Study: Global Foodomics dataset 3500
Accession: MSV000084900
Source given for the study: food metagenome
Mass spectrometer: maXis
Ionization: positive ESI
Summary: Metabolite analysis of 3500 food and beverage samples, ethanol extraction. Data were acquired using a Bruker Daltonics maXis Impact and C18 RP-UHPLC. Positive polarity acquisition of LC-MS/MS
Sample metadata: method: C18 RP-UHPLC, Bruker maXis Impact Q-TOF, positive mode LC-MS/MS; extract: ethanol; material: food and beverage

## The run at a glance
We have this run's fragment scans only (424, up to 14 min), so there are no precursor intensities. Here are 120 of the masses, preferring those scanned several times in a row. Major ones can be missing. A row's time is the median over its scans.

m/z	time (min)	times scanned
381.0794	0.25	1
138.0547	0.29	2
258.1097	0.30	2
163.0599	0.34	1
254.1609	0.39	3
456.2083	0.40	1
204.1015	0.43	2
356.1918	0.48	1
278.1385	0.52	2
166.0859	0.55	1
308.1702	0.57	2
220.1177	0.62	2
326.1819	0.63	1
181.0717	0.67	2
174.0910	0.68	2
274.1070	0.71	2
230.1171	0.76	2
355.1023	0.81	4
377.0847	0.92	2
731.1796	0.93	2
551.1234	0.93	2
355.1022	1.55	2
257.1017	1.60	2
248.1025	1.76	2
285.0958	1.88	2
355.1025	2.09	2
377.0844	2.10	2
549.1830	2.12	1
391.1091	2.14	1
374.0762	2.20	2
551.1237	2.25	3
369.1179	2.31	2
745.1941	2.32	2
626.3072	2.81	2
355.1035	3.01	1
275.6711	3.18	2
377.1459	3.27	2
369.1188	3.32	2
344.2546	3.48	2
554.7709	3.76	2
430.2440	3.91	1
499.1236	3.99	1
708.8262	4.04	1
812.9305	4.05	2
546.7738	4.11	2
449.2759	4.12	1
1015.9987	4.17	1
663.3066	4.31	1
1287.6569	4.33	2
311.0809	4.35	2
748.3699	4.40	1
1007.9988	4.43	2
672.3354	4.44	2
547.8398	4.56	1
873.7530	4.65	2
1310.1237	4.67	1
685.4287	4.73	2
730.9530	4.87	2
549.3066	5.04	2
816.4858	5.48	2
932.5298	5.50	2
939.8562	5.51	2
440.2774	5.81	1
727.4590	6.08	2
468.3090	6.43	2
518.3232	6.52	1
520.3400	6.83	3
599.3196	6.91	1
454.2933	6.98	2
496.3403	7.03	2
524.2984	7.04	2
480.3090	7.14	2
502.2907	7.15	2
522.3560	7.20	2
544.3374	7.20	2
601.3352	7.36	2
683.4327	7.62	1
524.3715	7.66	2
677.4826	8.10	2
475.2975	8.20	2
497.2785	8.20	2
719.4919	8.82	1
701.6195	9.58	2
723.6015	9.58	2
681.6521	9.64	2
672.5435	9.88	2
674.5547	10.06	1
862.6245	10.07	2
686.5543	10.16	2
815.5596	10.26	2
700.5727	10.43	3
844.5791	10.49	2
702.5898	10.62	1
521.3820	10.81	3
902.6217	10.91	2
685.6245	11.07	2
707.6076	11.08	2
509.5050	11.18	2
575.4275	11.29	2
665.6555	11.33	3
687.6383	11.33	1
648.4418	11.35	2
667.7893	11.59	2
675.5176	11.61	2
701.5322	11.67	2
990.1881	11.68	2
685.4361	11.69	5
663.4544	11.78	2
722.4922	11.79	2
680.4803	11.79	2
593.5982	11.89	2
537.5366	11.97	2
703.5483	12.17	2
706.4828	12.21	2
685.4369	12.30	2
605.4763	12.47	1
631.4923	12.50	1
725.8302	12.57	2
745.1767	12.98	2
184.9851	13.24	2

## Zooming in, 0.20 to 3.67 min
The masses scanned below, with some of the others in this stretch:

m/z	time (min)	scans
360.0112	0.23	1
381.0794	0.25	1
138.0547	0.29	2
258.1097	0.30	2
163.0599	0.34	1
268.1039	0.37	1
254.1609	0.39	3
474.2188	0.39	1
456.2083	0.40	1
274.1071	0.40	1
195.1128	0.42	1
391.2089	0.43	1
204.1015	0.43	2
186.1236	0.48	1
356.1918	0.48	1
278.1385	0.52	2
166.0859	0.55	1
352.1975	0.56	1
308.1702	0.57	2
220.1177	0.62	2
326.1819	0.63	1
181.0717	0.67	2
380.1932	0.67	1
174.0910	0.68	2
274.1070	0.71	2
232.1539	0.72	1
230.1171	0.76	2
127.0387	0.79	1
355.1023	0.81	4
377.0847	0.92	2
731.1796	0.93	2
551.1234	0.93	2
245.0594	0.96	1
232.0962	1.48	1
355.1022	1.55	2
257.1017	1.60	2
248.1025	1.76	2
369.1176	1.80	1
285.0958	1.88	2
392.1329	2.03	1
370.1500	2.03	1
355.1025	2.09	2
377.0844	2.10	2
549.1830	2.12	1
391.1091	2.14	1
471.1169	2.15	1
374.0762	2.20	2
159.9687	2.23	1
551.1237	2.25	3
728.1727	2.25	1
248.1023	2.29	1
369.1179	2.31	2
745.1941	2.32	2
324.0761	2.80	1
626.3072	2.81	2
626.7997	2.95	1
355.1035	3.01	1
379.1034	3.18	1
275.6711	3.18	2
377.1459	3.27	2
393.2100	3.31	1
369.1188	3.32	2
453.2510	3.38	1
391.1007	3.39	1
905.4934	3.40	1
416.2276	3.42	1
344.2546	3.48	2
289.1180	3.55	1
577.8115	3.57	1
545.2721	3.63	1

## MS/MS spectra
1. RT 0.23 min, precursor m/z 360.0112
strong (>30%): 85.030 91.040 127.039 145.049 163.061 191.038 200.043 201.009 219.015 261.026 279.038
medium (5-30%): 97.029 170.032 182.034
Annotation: By mass alone: 127.039 C6H7O3+, 97.029 C5H5O2+, 91.040 C3H7O3+.

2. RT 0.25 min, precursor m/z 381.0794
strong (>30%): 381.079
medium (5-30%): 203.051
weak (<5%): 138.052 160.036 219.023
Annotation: Ion formula C15H18NaO10+; adduct and structure open. A better scan would help confirm this.

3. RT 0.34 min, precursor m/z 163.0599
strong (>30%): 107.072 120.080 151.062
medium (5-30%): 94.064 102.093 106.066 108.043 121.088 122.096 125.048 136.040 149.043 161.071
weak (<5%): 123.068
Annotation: By mass alone: 94.064 C6H8N+.

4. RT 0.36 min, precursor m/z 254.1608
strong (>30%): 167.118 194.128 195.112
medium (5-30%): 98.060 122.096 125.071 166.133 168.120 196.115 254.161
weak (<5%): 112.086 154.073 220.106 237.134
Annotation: [M+H]+ of C11H19N5O2; a weak lead is Verpacamide A, NC(N)=NCCCC1NC(=O)C2CCCN2C1=O or something close to it.
Peak formulas, by exact mass:
98.060 C5H8NO+
122.096 C8H12N+
125.071 C6H9N2O+
166.133 C9H16N3+ loss of C2H4N2O2
167.118 C9H15N2O+ loss of C2H5N3O
194.128 C10H16N3O+ loss of CH4N2O
195.112 C10H15N2O2+ loss of CH5N3
254.161 C11H20N5O2+ (precursor)

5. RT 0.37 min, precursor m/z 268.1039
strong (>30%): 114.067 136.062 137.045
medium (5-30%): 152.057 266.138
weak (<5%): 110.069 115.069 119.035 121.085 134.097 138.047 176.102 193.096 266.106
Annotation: Likely Adenosine, Nc1ncnc2c1ncn2C1OC(CO)C(O)C1O (C10H13N5O4, [M+H]+).
Peak formulas, by exact mass:
114.067 C4H8N3O+
136.062 C5H6N5+ protonated adenine
137.045 C5H5N4O+
152.057 C5H6N5O+
Candidates for C10H13N5O4 [M+H]+, with the chance of each:
Adenosine, Nc1ncnc2c1ncn2C1OC(CO)C(O)C1O 81%
other 19%

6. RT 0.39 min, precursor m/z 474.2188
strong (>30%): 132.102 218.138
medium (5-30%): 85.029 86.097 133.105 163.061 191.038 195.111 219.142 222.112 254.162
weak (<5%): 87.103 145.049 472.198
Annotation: C19H32N5O9+; most likely C19H31N5O9 as [M+H]+. No structure assigned. A better scan would help confirm this.
Peak formulas, by exact mass:
85.029 C4H5O2+
86.097 C5H12N+
132.102 C6H14NO2+
163.061 C7H7N4O+
218.138 C10H20NO4+
222.112 C12H16NO3+
254.162 C11H20N5O2+
Candidates for C19H31N5O9 [M+H]+, with the chance of each:
CC(C)C(N)C(=O)NC(CC(=O)O)C(=O)NCC(=O)N1CCCC1C(=O)NC(CO)C(=O)O (in silico) 14%
other 86%

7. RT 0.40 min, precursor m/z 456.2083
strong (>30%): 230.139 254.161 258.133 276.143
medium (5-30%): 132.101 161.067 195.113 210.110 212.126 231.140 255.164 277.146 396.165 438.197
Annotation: Ion formula C18H34NO12+; adduct and structure open. A better scan would help confirm this.
Peak formulas, by exact mass:
132.101 C6H14NO2+
230.139 C11H20NO4+
254.161 C10H24NO6+
258.133 C12H20NO5+
276.143 C12H22NO6+
438.197 C18H32NO11+ loss of H2O

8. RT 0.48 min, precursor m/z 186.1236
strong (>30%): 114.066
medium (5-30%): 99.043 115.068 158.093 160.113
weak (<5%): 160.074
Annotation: C8H16N3O2+; most likely C8H15N3O2 as [M+H]+. No structure assigned.
Peak formulas, by exact mass:
99.043 C5H7O2+ loss of C3H9N3
114.066 C4H8N3O+ loss of C4H8O
158.093 C6H12N3O2+ loss of C2H4

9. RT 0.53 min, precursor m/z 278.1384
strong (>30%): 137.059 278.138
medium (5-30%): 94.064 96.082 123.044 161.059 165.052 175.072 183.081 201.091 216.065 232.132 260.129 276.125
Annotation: Ion formula C15H20NO4+; adduct and structure open. A better scan would help confirm this.

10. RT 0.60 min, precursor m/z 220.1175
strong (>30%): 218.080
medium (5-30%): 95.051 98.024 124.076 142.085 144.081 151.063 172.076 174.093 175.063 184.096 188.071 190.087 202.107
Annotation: Tentative composition C9H18NO5+. Much of the strong signal is not assigned to this ion.

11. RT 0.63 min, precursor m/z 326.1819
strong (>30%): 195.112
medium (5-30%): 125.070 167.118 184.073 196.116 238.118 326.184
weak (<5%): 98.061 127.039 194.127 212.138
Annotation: C14H24N5O4+; most likely C14H23N5O4 as [M+H]+. No structure assigned.
Peak formulas, by exact mass:
125.070 C6H9N2O+
127.039 C6H7O3+
167.118 C9H15N2O+
195.112 C10H15N2O2+
238.118 C11H16N3O3+ loss of C3H8N2O
326.184 C14H24N5O4+ (precursor)

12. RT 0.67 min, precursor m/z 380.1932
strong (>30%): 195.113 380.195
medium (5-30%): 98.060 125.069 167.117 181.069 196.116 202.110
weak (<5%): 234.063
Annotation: By mass alone: 98.060 C5H8NO+.

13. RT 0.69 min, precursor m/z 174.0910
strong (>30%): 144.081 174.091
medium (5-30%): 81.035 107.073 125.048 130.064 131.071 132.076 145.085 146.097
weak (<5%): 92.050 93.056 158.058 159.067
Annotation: Ion formula C11H12NO+; adduct and structure open. A better scan would help confirm this.
Peak formulas, by exact mass:
92.050 C6H6N+ loss of C5H6O
107.073 C7H9N+•
144.081 C10H10N+ loss of CH2O
146.097 C10H12N+ loss of CO
174.091 C11H12NO+ (precursor)

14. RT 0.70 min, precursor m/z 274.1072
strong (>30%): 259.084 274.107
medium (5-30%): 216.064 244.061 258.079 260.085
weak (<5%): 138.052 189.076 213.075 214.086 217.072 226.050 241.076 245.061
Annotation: C15H16NO4+; most likely C15H15NO4 as [M+H]+. No structure assigned. A better scan would help confirm this.
Peak formulas, by exact mass:
214.086 C13H12NO2+ loss of C2H4O2
216.064 C12H10NO3+ loss of C3H6O
226.050 C13H8NO3+
244.061 C13H10NO4+ loss of C2H6
259.084 C14H13NO4+•
274.107 C15H16NO4+ (precursor)

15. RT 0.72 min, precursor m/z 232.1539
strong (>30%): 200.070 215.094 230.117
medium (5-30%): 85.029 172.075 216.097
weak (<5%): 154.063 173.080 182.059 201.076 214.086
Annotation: Ion formula C11H22NO4+; adduct and structure open. A better scan would help confirm this. Much of the strong signal is not assigned to this ion.

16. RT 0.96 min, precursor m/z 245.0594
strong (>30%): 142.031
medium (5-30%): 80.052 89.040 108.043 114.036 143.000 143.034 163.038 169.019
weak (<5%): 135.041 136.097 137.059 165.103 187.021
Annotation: Formula candidates: C9H13N2O4S+, score 0.27.

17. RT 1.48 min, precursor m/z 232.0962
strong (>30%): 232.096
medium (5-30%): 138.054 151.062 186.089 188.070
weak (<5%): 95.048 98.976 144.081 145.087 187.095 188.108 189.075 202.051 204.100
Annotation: C13H14NO3+; most likely C13H13NO3 as [M+H]+. No structure assigned. A better scan would help confirm this.
Peak formulas, by exact mass:
138.054 C7H8NO2+ loss of C6H6O
144.081 C10H10N+ loss of C3H4O3
151.062 C8H9NO2+•
188.070 C11H10NO2+ loss of C2H4O
188.108 C12H14NO+ loss of CO2
232.096 C13H14NO3+ (precursor)

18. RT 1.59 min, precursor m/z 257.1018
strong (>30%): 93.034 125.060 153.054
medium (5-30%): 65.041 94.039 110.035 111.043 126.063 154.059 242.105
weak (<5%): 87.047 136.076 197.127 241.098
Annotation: Tentative composition C12H17O6+.
Peak formulas, by exact mass:
93.034 C6H5O+
110.035 C6H6O2+•
111.043 C6H7O2+
125.060 C7H9O2+
153.054 C8H9O3+
Candidates for C12H16O6 [M+H]+, with the chance of each:
COc1cc(C=O)ccc1OCC(O)C(O)CO (in silico) 13%
other 87%

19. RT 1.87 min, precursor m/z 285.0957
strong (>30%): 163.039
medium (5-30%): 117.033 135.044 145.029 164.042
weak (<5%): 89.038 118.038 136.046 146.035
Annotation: Formula candidates: C13H17O7+, score 0.31.

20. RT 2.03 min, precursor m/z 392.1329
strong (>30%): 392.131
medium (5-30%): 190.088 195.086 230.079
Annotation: C17H23NNaO8+; most likely C17H23NO8 as [M+Na]+. No structure assigned. This ion alone may not settle the call.
Peak formulas, by exact mass:
195.086 C7H15O6+
230.079 C11H13NNaO3+
392.131 C17H23NNaO8+ (precursor)

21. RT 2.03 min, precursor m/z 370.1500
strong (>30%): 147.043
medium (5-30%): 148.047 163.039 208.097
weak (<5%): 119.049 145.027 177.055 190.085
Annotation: Elutes with scan 20, and together they fit one molecule, C17H23NO8, as [M+Na]+ there and [M+H]+ here. So this ion is probably C17H24NO8+.
Peak formulas, by exact mass:
119.049 C8H7O+
147.043 C9H7O2+
163.039 C9H7O3+
208.097 C11H14NO3+
Candidates for C17H23NO8 [M+H]+, with the chance of each:
O=C(C=Cc1ccc(O)cc1)NCCOC1OC(CO)C(O)C(O)C1O (in silico) 11%
O=C(C=Cc1ccc(OC2OC(CO)C(O)C(O)C2O)cc1)NCCO (in silico) 8%
other 81%

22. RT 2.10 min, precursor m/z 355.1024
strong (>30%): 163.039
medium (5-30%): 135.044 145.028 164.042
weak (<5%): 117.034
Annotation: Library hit: Chlorogenic Acid; C16H18O9; [M+H]+; O=C(C=Cc1ccc(O)c(O)c1)OC1CC(O)(C(=O)O)CC(O)C1O. Could also be Cryptochlorogenic acid (O=C(C=Cc1ccc(O)c(O)c1)OC1C(O)CC(O)(C(=O)O)CC1O).
Peak formulas, by exact mass:
117.034 C8H5O+
135.044 C8H7O2+
145.028 C9H5O2+
163.039 C9H7O3+

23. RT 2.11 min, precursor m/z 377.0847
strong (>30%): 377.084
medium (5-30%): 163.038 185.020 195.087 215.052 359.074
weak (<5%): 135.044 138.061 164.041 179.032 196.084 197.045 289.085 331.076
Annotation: Appears at about the same time as scan 22, and together they fit one molecule, C16H18O9, as [M+H]+ there and [M+Na]+ here. [M+Na]+ of C16H18O9; best candidate, uncertain: Chlorogenic Acid, O=C(C=Cc1ccc(O)c(O)c1)OC1CC(O)(C(=O)O)CC(O)C1O. A better scan would help confirm this.
Peak formulas, by exact mass:
135.044 C8H7O2+
163.038 C9H7O3+
215.052 C7H12NaO6+
359.074 C16H16NaO8+ loss of H2O
377.084 C16H18NaO9+ (precursor)
Candidates for C16H18O9 [M+Na]+, with the chance of each:
Chlorogenic Acid, O=C(C=Cc1ccc(O)c(O)c1)OC1CC(O)(C(=O)O)CC(O)C1O 70%
Cryptochlorogenic acid, O=C(C=Cc1ccc(O)c(O)c1)OC1C(O)CC(O)(C(=O)O)CC1O 5%
1-Caffeoylquinic acid, O=C(C=Cc1ccc(O)c(O)c1)OC1(C(=O)O)CC(O)C(O)C(O)C1 3%
other 22%

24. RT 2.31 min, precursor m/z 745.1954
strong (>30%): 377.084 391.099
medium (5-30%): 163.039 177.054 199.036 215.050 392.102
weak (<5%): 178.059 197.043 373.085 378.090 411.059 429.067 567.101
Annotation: C33H38NaO18+; most likely C33H38O18 as [M+Na]+. No structure assigned.
Peak formulas, by exact mass:
163.039 C9H7O3+
177.054 C10H9O3+
199.036 C10H8NaO3+
377.084 C16H18NaO9+
391.099 C17H20NaO9+

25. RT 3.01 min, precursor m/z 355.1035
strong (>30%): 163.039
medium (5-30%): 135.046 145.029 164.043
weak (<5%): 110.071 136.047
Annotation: Likely Chlorogenic Acid, O=C(C=Cc1ccc(O)c(O)c1)OC1CC(O)(C(=O)O)CC(O)C1O (C16H18O9, [M+H]+).
Peak formulas, by exact mass:
145.029 C9H5O2+
163.039 C9H7O3+ caffeoyl acylium
Candidates for C16H18O9 [M+H]+, with the chance of each:
Chlorogenic Acid, O=C(C=Cc1ccc(O)c(O)c1)OC1CC(O)(C(=O)O)CC(O)C1O 87%
Cryptochlorogenic acid, O=C(C=Cc1ccc(O)c(O)c1)OC1C(O)CC(O)(C(=O)O)CC1O 4%
other 9%

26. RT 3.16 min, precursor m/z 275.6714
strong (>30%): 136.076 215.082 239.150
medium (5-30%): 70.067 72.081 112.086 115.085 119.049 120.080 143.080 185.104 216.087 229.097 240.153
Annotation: By mass alone: 72.081 C4H10N+.

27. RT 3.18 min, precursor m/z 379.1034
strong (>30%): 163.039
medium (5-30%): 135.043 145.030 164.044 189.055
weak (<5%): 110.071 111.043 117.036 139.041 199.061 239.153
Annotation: Ion formula C18H19O9+; adduct and structure open. A better scan would help confirm this.
Peak formulas, by exact mass:
135.043 C8H7O2+
163.039 C9H7O3+
189.055 C11H9O3+
Candidates for C18H20O10 [M+H-H2O]+, with the chance of each:
CC(=O)OC1CC(O)(C(=O)O)CC(OC(=O)C=Cc2ccc(O)c(O)c2)C1O 19%
CC(=O)OC1C(O)CC(O)(C(=O)O)CC1OC(=O)C=Cc1ccc(O)c(O)c1 16%
other 65%

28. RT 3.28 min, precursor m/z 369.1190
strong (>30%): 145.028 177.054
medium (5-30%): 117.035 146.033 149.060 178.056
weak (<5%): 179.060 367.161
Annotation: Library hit: 4-Feruloylquinic acid; C17H20O9; [M+H]+; C(=Cc1ccc(O)c(OC)c1)C(=O)OC1C(O)CC(O)(C(=O)O)CC1O. Could also be 3-O-Feruloylquinic acid (COc1cc(C=CC(=O)OC2CC(O)(C(=O)O)CC(O)C2O)ccc1O).
Peak formulas, by exact mass:
145.028 C9H5O2+
149.060 C9H9O2+
177.054 C10H9O3+

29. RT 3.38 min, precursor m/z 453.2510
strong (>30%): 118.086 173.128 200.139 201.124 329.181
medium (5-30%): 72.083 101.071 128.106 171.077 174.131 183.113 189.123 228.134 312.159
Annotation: By mass alone: 173.128 C8H17N2O2+, 118.086 C5H12NO2+, 101.071 C4H9N2O+.

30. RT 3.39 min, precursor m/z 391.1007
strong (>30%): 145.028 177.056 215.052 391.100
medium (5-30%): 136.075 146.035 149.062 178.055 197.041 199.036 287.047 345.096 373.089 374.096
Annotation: Comes out with scan 28, and the two masses fit one molecule, C17H20O9, as [M+H]+ there and [M+Na]+ here. So this ion is probably C17H20NaO9+.
Peak formulas, by exact mass:
145.028 C9H5O2+
197.041 C7H10NaO5+
199.036 C10H8NaO3+
215.052 C7H12NaO6+
373.089 C17H18NaO8+ loss of H2O
391.100 C17H20NaO9+ (precursor)

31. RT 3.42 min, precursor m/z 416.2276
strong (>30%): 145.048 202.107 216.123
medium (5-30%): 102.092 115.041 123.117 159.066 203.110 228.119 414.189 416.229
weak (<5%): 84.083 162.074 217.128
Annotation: C20H34NO8+; most likely C20H33NO8 as [M+H]+. No structure assigned. A better scan would help confirm this.
Peak formulas, by exact mass:
102.092 C5H12NO+
123.117 C9H15+
159.066 C7H11O4+
202.107 C9H16NO4+
216.123 C10H18NO4+
416.229 C20H34NO8+ (precursor)

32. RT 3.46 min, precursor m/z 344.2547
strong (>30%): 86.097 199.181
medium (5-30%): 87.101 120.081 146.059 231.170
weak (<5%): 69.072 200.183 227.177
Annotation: [M+H]+ of C17H33N3O4; a weak lead is Leu-Leu-Val, CC(C)CC(N)C(=O)NC(CC(C)C)C(=O)NC(C(=O)O)C(C)C or something close to it. A better scan would help confirm this.
Peak formulas, by exact mass:
86.097 C5H12N+
120.081 C8H10N+
146.059 C9H8NO+
199.181 C11H23N2O+
231.170 C11H23N2O3+

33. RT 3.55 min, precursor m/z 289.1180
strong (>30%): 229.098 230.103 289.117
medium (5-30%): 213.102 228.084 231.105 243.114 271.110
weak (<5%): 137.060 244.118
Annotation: Ion formula C15H17N2O4+; adduct and structure open. A better scan would help confirm this.

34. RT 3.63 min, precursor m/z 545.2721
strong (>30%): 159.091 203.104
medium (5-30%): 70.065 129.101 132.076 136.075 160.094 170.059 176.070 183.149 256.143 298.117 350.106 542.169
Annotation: By mass alone: 159.091 C10H11N2+, 70.065 C4H8N+.

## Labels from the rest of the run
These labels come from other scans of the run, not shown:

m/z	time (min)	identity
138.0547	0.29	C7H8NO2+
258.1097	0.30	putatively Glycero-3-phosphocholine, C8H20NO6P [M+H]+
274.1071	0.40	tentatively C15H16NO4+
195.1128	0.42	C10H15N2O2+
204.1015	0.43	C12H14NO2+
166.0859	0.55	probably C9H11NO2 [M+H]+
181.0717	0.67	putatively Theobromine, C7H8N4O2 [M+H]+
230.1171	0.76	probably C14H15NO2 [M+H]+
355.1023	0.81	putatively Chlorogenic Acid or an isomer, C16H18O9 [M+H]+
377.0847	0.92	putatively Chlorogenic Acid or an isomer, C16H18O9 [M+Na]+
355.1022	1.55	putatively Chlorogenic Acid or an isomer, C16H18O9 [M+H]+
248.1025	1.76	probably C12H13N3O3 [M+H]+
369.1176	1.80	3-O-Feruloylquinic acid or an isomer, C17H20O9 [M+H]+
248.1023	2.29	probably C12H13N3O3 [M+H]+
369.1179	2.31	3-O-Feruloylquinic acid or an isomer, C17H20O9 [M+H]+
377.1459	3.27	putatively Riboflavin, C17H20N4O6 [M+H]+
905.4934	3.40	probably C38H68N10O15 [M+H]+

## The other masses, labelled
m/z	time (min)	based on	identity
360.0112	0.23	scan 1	unassigned
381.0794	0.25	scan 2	probably C15H18NaO10+
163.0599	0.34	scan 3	unassigned
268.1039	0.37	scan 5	likely Adenosine, C10H13N5O4 [M+H]+
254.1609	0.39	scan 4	tentatively Verpacamide A or an isomer, C11H19N5O2 [M+H]+
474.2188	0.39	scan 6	probably C19H31N5O9 [M+H]+
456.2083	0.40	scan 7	probably C18H34NO12+
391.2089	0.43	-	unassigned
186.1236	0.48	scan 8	probably C8H15N3O2 [M+H]+
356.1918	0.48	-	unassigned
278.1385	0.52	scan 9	probably C15H20NO4+
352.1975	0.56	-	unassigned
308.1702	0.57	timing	probably [M+H-H2O]+ of the molecule that gives 326.1819 (C14H23N5O4)
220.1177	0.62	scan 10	tentatively C9H18NO5+ (the spectrum may be mixed)
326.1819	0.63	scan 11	probably C14H23N5O4 [M+H]+
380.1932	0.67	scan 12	unassigned
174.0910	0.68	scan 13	probably C11H12NO+
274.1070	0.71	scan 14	probably C15H15NO4 [M+H]+
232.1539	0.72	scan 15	probably C11H22NO4+ (the spectrum may be mixed)
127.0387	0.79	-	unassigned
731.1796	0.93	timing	probably [2M+Na]+ of the molecule that gives 377.0847 (putatively Chlorogenic Acid or an isomer)
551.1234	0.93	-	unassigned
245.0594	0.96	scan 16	unassigned
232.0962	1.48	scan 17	probably C13H13NO3 [M+H]+
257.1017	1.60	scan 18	tentatively C12H17O6+
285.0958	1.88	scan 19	unassigned
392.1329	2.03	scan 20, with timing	probably [M+Na]+ of the molecule that gives 370.1500 (C17H23NO8)
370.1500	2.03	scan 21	probably C17H23NO8 [M+H]+
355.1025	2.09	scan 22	putatively Chlorogenic Acid or an isomer, C16H18O9 [M+H]+
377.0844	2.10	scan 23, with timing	probably [M+Na]+ of the molecule that gives 355.1025 (putatively Chlorogenic Acid or an isomer)
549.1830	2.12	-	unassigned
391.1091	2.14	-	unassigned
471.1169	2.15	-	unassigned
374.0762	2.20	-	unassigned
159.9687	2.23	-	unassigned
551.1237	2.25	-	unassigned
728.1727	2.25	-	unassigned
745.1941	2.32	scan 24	probably C33H38O18 [M+Na]+
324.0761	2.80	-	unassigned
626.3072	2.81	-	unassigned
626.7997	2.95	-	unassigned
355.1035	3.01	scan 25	likely Chlorogenic Acid, C16H18O9 [M+H]+
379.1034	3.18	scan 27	probably C18H19O9+
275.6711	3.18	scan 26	unassigned
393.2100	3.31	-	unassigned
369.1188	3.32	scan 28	putatively 4-Feruloylquinic acid or an isomer, C17H20O9 [M+H]+
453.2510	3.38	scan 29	unassigned
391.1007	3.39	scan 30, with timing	probably [M+Na]+ of the molecule that gives 369.1188 (putatively 4-Feruloylquinic acid or an isomer)
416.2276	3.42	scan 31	probably C20H33NO8 [M+H]+
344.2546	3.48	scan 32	tentatively Leu-Leu-Val or an isomer, C17H33N3O4 [M+H]+
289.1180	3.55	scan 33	probably C15H17N2O4+
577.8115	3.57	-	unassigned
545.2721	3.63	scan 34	unassigned

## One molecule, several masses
- At 0.63 min, 2 masses probably come from one molecule, C14H23N5O4: 326.1819 [M+H]+ and 308.1702 [M+H-H2O]+.
- At 0.92 min, 2 masses probably come from one molecule, putatively Chlorogenic Acid or an isomer (C16H18O9): 377.0847 [M+Na]+ and 731.1796 [2M+Na]+.
- At 2.03 min, 2 masses probably come from one molecule, C17H23NO8: 370.1500 [M+H]+ and 392.1329 [M+Na]+.
- At 2.09 min, 2 masses probably come from one molecule, putatively Chlorogenic Acid or an isomer (C16H18O9): 355.1025 [M+H]+ and 377.0844 [M+Na]+.
- At 3.32 min, 2 masses probably come from one molecule, putatively 4-Feruloylquinic acid or an isomer (C17H20O9): 369.1188 [M+H]+ and 391.1007 [M+Na]+.